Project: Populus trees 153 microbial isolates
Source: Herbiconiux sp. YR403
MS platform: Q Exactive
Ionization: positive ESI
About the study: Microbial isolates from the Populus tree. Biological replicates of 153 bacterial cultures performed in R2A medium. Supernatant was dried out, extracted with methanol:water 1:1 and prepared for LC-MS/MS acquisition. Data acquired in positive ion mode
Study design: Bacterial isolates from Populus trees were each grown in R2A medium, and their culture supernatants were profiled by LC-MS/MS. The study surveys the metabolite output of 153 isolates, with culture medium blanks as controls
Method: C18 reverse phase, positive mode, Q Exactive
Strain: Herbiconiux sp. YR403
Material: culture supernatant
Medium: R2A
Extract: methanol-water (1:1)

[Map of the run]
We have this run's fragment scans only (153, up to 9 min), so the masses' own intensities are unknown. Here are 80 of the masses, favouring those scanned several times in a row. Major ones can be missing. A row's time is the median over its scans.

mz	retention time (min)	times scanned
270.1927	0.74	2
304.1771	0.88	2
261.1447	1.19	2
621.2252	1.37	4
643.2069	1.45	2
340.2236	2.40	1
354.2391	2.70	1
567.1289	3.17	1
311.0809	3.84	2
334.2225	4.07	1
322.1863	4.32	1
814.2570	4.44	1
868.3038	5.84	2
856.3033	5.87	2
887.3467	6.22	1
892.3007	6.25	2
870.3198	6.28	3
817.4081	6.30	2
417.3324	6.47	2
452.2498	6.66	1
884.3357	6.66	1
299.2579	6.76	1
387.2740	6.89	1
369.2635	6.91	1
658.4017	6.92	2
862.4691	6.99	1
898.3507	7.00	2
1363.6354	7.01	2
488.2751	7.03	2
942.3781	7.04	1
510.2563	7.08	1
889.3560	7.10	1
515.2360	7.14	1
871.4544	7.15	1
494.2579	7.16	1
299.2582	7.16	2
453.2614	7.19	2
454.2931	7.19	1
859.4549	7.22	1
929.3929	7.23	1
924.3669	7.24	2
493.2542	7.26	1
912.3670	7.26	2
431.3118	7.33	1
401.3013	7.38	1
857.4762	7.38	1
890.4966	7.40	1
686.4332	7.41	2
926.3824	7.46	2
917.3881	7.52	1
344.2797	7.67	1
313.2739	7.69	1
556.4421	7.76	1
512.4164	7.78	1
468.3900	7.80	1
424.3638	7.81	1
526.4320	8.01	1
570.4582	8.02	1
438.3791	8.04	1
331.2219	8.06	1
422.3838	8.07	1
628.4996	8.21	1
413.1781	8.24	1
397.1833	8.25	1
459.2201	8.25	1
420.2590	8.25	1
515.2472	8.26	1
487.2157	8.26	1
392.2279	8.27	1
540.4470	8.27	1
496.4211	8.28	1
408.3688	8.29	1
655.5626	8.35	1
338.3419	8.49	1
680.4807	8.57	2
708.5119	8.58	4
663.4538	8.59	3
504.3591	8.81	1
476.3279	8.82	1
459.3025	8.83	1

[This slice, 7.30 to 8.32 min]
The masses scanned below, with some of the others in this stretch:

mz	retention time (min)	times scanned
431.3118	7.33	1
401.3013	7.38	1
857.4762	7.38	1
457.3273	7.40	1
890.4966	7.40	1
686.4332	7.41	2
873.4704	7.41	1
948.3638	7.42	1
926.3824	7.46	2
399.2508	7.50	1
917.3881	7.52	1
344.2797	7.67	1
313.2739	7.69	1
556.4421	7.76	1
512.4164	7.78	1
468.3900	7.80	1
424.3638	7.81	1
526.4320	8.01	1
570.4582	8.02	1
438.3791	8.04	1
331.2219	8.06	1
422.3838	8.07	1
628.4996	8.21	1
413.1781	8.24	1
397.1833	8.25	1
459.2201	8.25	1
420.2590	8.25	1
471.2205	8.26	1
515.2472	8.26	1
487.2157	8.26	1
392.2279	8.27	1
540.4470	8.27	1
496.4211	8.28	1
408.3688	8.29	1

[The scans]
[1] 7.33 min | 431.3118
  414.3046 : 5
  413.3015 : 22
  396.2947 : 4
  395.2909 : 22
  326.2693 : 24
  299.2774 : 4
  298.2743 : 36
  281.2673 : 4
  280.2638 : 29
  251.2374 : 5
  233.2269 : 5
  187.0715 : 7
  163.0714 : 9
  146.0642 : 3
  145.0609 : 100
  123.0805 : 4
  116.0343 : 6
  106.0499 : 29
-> C22H43N2O6+; most likely C22H42N2O6 as [M+H]+. No structure assigned.
Peak formulas, by exact mass: m/z 106.0499 C3H8NO3+ | m/z 116.0343 C4H6NO3+ | m/z 123.0805 C8H11O+ | m/z 145.0609 C5H9N2O3+ | m/z 163.0714 C5H11N2O4+ | m/z 187.0715 C7H11N2O4+ | m/z 233.2269 C17H29+ | m/z 251.2374 C17H31O+ | m/z 280.2638 C18H34NO+ | m/z 298.2743 C18H36NO2+ | m/z 326.2693 C19H36NO3+ | m/z 395.2909 C22H39N2O4+ | m/z 413.3015 C22H41N2O5+

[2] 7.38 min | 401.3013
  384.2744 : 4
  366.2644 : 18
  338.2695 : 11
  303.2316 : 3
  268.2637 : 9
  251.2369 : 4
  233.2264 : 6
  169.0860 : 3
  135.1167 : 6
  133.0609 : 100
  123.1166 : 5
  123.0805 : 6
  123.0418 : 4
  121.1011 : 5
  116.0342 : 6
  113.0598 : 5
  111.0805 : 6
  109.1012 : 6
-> C21H41N2O5+; most likely C21H40N2O5 as [M+H]+. No structure assigned. Likely class: Carboxylic acids and derivatives.
Peak formulas, by exact mass: m/z 109.1012 C8H13+ | m/z 111.0805 C7H11O+ | m/z 113.0598 C6H9O2+ | m/z 116.0342 C4H6NO3+ | m/z 121.1011 C9H13+ | m/z 123.0805 C8H11O+ | m/z 123.1166 C9H15+ | m/z 133.0609 C4H9N2O3+ | m/z 135.1167 C10H15+ | m/z 233.2264 C17H29+ | m/z 251.2369 C17H31O+ | m/z 268.2637 C17H34NO+ | m/z 338.2695 C20H36NO3+ | m/z 366.2644 C21H36NO4+

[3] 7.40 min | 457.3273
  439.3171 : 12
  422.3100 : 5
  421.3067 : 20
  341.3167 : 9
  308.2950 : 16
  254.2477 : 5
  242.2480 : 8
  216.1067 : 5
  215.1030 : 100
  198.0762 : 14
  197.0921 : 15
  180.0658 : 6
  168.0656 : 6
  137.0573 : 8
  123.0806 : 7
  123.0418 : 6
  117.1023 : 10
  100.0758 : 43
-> C24H45N2O6+; most likely C24H44N2O6 as [M+H]+. No structure assigned.
Peak formulas, by exact mass: m/z 100.0758 C5H10NO+ | m/z 117.1023 C5H13N2O+ | m/z 123.0806 C8H11O+ | m/z 168.0656 C8H10NO3+ | m/z 180.0658 C9H10NO3+ | m/z 197.0921 C9H13N2O3+ | m/z 198.0762 C9H12NO4+ | m/z 215.1030 C9H15N2O4+ | m/z 242.2480 C15H32NO+ | m/z 254.2477 C16H32NO+ | m/z 308.2950 C20H38NO+ | m/z 341.3167 C20H41N2O2+ | m/z 421.3067 C24H41N2O4+ | m/z 439.3171 C24H43N2O5+

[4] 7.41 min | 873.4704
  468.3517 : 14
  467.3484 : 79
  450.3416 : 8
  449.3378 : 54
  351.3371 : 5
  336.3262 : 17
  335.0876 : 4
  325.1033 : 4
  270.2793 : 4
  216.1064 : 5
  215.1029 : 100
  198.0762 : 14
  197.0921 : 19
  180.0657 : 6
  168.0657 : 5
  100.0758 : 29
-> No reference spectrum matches. No confident formula. By mass alone: 168.0657 C8H10NO3+, 100.0758 C5H10NO+.

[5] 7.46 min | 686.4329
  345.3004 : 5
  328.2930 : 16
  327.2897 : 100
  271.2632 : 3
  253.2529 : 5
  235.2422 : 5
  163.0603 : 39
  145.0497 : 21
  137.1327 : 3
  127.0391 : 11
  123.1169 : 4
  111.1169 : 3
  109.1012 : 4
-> Ion formula probably C32H64NO14+.
Peak formulas, by exact mass: m/z 109.1012 C8H13+ | m/z 127.0391 C6H7O3+ | m/z 145.0497 C6H9O4+ | m/z 163.0603 C6H11O5+ | m/z 235.2422 C17H31+ | m/z 253.2529 C17H33O+ | m/z 327.2897 C20H39O3+ | m/z 345.3004 C20H41O4+

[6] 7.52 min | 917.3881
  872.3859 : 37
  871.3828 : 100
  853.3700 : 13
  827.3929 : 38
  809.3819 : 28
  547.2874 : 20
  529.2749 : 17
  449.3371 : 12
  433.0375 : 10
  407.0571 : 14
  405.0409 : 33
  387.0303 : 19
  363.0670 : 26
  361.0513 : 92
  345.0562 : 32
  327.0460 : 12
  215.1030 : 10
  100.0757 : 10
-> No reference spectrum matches. No confident formula. Precursor loses CH2O2 to 871.3828, CH2O2 + H2O to 853.3700. By mass alone: 100.0757 C5H10NO+.

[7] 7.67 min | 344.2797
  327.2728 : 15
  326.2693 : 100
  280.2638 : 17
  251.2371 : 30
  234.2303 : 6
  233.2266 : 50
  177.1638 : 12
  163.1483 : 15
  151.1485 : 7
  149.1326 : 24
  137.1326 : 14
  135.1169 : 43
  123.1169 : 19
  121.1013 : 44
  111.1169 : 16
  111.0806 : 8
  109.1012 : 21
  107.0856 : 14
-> Composition C19H38NO4+; not identified further. Likely class: Carboxylic acids and derivatives.
Peak formulas, by exact mass: m/z 107.0856 C8H11+ | m/z 109.1012 C8H13+ | m/z 111.0806 C7H11O+ | m/z 111.1169 C8H15+ | m/z 121.1013 C9H13+ | m/z 123.1169 C9H15+ | m/z 135.1169 C10H15+ | m/z 137.1326 C10H17+ | m/z 149.1326 C11H17+ | m/z 151.1485 C11H19+ | m/z 163.1483 C12H19+ | m/z 177.1638 C13H21+ | m/z 233.2266 C17H29+ | m/z 251.2371 C17H31O+ | m/z 280.2638 C18H34NO+ | m/z 326.2693 C19H36NO3+

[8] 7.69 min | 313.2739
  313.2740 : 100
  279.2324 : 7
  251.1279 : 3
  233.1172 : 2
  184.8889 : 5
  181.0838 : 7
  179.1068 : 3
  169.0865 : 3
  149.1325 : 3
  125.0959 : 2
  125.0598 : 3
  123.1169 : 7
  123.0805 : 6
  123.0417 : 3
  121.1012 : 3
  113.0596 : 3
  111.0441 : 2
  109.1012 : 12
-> Composition C19H37O3+; not identified further.
Peak formulas, by exact mass: m/z 109.1012 C8H13+ | m/z 111.0441 C6H7O2+ | m/z 113.0596 C6H9O2+ | m/z 121.1012 C9H13+ | m/z 123.0805 C8H11O+ | m/z 123.1169 C9H15+ | m/z 125.0598 C7H9O2+ | m/z 125.0959 C8H13O+ | m/z 149.1325 C11H17+ | m/z 279.2324 C18H31O2+ | m/z 313.2740 C19H37O3+ precursor

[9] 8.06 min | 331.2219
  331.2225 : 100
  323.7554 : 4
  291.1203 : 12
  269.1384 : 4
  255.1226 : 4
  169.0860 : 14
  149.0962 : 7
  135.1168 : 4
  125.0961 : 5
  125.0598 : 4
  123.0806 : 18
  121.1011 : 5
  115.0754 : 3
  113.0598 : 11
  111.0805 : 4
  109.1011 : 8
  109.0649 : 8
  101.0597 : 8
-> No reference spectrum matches. No confident formula. By mass alone: 135.1168 C10H15+, 125.0961 C8H13O+, 125.0598 C7H9O2+, 123.0806 C8H11O+, 121.1011 C9H13+, 115.0754 C6H11O2+, 113.0598 C6H9O2+, 111.0805 C7H11O+, 109.1011 C8H13+, 109.0649 C7H9O+, 101.0597 C5H9O2+.

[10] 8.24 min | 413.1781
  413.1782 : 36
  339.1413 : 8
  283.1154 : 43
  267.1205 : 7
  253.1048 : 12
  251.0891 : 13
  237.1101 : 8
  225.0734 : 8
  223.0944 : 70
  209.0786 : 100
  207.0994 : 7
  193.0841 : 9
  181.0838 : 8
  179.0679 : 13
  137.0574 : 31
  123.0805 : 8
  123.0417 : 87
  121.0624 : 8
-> C18H30NaO9+; most likely C18H30O9 as [M+Na]+. No structure assigned.
Peak formulas, by exact mass: m/z 121.0624 C6H10NaO+ | m/z 123.0417 C5H8NaO2+ | m/z 123.0805 C8H11O+ | m/z 137.0574 C6H10NaO2+ | m/z 179.0679 C8H12NaO3+ | m/z 181.0838 C8H14NaO3+ | m/z 193.0841 C9H14NaO3+ | m/z 207.0994 C10H16NaO3+ | m/z 209.0786 C9H14NaO4+ | m/z 223.0944 C10H16NaO4+ | m/z 225.0734 C9H14NaO5+ | m/z 237.1101 C11H18NaO4+ | m/z 251.0891 C11H16NaO5+ | m/z 253.1048 C11H18NaO5+ | m/z 267.1205 C12H20NaO5+ | m/z 283.1154 C12H20NaO6+ | m/z 339.1413 C15H24NaO7+ | m/z 413.1782 C18H30NaO9+ precursor

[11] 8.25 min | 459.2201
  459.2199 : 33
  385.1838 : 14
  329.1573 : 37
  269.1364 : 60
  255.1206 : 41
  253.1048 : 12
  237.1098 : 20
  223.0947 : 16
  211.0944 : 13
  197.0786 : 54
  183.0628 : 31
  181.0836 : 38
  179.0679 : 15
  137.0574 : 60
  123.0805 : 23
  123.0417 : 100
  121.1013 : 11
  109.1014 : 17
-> Probably not a sample metabolite as such: magnesium adduct ion, MgC16H38N3O8Cl+.

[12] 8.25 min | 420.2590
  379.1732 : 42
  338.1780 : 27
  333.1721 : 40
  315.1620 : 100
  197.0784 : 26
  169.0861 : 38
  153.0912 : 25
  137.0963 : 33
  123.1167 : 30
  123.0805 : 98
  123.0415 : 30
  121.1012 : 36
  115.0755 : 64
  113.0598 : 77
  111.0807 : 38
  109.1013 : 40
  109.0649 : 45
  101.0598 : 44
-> C20H38NO8+; most likely C20H34O8 as [M+NH4]+. No structure assigned.
Peak formulas, by exact mass: m/z 101.0598 C5H9O2+ | m/z 109.0649 C7H9O+ | m/z 109.1013 C8H13+ | m/z 111.0807 C7H11O+ | m/z 113.0598 C6H9O2+ | m/z 115.0755 C6H11O2+ | m/z 121.1012 C9H13+ | m/z 123.0805 C8H11O+ | m/z 123.1167 C9H15+ | m/z 137.0963 C9H13O+ | m/z 153.0912 C9H13O2+ | m/z 169.0861 C9H13O3+

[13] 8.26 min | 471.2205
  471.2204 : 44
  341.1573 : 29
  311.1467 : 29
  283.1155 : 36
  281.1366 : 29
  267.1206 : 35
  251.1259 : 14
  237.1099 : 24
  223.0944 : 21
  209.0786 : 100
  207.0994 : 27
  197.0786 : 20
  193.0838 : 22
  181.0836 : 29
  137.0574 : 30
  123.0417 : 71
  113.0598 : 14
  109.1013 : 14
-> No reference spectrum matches. Candidate ion formulas, none certain: C21H36NaO10+, score 0.33. By mass alone: 113.0598 C6H9O2+, 109.1013 C8H13+.

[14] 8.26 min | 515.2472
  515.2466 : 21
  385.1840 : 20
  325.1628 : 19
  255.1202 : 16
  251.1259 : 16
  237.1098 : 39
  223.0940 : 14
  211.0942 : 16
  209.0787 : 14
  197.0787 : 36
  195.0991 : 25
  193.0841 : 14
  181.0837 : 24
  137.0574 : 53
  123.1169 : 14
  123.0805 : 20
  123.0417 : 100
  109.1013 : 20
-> Ion formula probably C21H35N6O9+. This spectrum alone may not be enough to confirm it.
Peak formulas, by exact mass: m/z 109.1013 C8H13+ | m/z 123.0805 C8H11O+ | m/z 123.1169 C9H15+ | m/z 181.0837 C6H9N6O+ | m/z 193.0841 C7H9N6O+ | m/z 195.0991 C7H11N6O+ | m/z 197.0787 C6H9N6O2+ | m/z 209.0787 C7H9N6O2+ | m/z 211.0942 C7H11N6O2+ | m/z 223.0940 C8H11N6O2+ | m/z 237.1098 C9H13N6O2+ | m/z 251.1259 C10H15N6O2+ | m/z 255.1202 C9H15N6O3+ | m/z 325.1628 C13H21N6O4+ | m/z 385.1840 C15H25N6O6+ | m/z 515.2466 C21H35N6O9+ precursor

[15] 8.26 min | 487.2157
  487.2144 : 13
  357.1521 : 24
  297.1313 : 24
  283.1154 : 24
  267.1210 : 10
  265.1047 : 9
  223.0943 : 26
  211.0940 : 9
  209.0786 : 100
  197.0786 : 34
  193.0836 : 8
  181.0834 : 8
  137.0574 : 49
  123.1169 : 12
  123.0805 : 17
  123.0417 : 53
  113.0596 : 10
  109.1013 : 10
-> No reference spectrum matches. Candidate ion formulas, none certain: C21H36NaO11+, score 0.54. Top candidate: [M+Na]+ of C21H36O11. Under C21H36NaO11+: peaks explained: 357.1521 C15H26NaO8+, 297.1313 C13H22NaO6+, 283.1154 C12H20NaO6+, 267.1210 C12H20NaO5+, 265.1047 C12H18NaO5+, 223.0943 C10H16NaO4+, 211.0940 C9H16NaO4+, 209.0786 C9H14NaO4+, 197.0786 C8H14NaO4+, 193.0836 C9H14NaO3+, 181.0834 C8H14NaO3+, 137.0574 C6H10NaO2+, 123.1169 C9H15+, 123.0805 C8H11O+, 123.0417 C5H8NaO2+, 113.0596 C6H9O2+, 109.1013 C8H13+.

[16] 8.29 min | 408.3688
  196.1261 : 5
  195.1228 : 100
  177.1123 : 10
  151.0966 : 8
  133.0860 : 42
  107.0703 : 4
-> C22H50NO5+; most likely C22H46O5 as [M+NH4]+. No structure assigned.
Peak formulas, by exact mass: m/z 107.0703 C4H11O3+ | m/z 151.0966 C6H15O4+ | m/z 195.1228 C8H19O5+
Possible structures for C22H46O5 [M+NH4]+ (probability): 2-[2-[2-(2-tetradecoxyethoxy)ethoxy]ethoxy]ethanol, CCCCCCCCCCCCCCOCCOCCOCCOCCO: 47% | CCCCCCCCCCC(C)CCOCCOCCOCCOCCO (in silico): 3% | other: 50%

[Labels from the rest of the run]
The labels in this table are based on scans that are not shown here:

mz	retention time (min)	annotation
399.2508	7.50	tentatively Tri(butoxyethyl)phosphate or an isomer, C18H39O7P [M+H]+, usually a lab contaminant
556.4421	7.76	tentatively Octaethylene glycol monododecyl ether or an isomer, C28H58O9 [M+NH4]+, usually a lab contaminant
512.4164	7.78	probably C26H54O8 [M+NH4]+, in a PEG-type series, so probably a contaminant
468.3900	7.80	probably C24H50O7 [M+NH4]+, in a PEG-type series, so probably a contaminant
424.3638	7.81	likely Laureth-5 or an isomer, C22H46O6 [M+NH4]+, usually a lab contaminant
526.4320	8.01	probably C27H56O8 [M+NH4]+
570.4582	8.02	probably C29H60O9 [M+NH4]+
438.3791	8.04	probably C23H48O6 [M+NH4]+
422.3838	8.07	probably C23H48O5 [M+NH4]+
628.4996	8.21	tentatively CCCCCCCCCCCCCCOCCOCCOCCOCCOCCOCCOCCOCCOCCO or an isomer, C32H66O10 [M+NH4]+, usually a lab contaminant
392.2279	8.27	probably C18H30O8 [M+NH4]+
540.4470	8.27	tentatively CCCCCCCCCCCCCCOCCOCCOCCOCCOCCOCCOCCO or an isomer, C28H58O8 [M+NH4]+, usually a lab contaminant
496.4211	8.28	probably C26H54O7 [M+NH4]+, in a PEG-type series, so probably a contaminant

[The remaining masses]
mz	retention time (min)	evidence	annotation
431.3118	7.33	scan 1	probably C22H42N2O6 [M+H]+
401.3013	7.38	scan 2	probably C21H40N2O5 [M+H]+
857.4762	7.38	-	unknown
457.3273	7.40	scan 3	probably C24H44N2O6 [M+H]+
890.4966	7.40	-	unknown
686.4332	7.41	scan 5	tentatively C32H64NO14+
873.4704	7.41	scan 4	unknown
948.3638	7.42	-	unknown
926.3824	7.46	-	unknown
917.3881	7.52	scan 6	unknown
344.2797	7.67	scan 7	C19H38NO4+
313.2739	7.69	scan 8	C19H37O3+
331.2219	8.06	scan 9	unknown
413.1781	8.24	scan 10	probably C18H30O9 [M+Na]+
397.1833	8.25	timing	probably [M+Na]+ of the molecule that gives 392.2279 (C18H30O8)
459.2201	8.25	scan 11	probably a magnesium adduct ion
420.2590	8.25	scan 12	probably C20H34O8 [M+NH4]+
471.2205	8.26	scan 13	unknown
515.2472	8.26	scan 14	tentatively C21H35N6O9+
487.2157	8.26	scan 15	unknown
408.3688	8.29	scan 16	probably C22H46O5 [M+NH4]+, in a PEG-type series, so probably a contaminant

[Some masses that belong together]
- At 8.27 min, 2 masses probably come from one molecule, C18H30O8: 392.2279 [M+NH4]+ and 397.1833 [M+Na]+.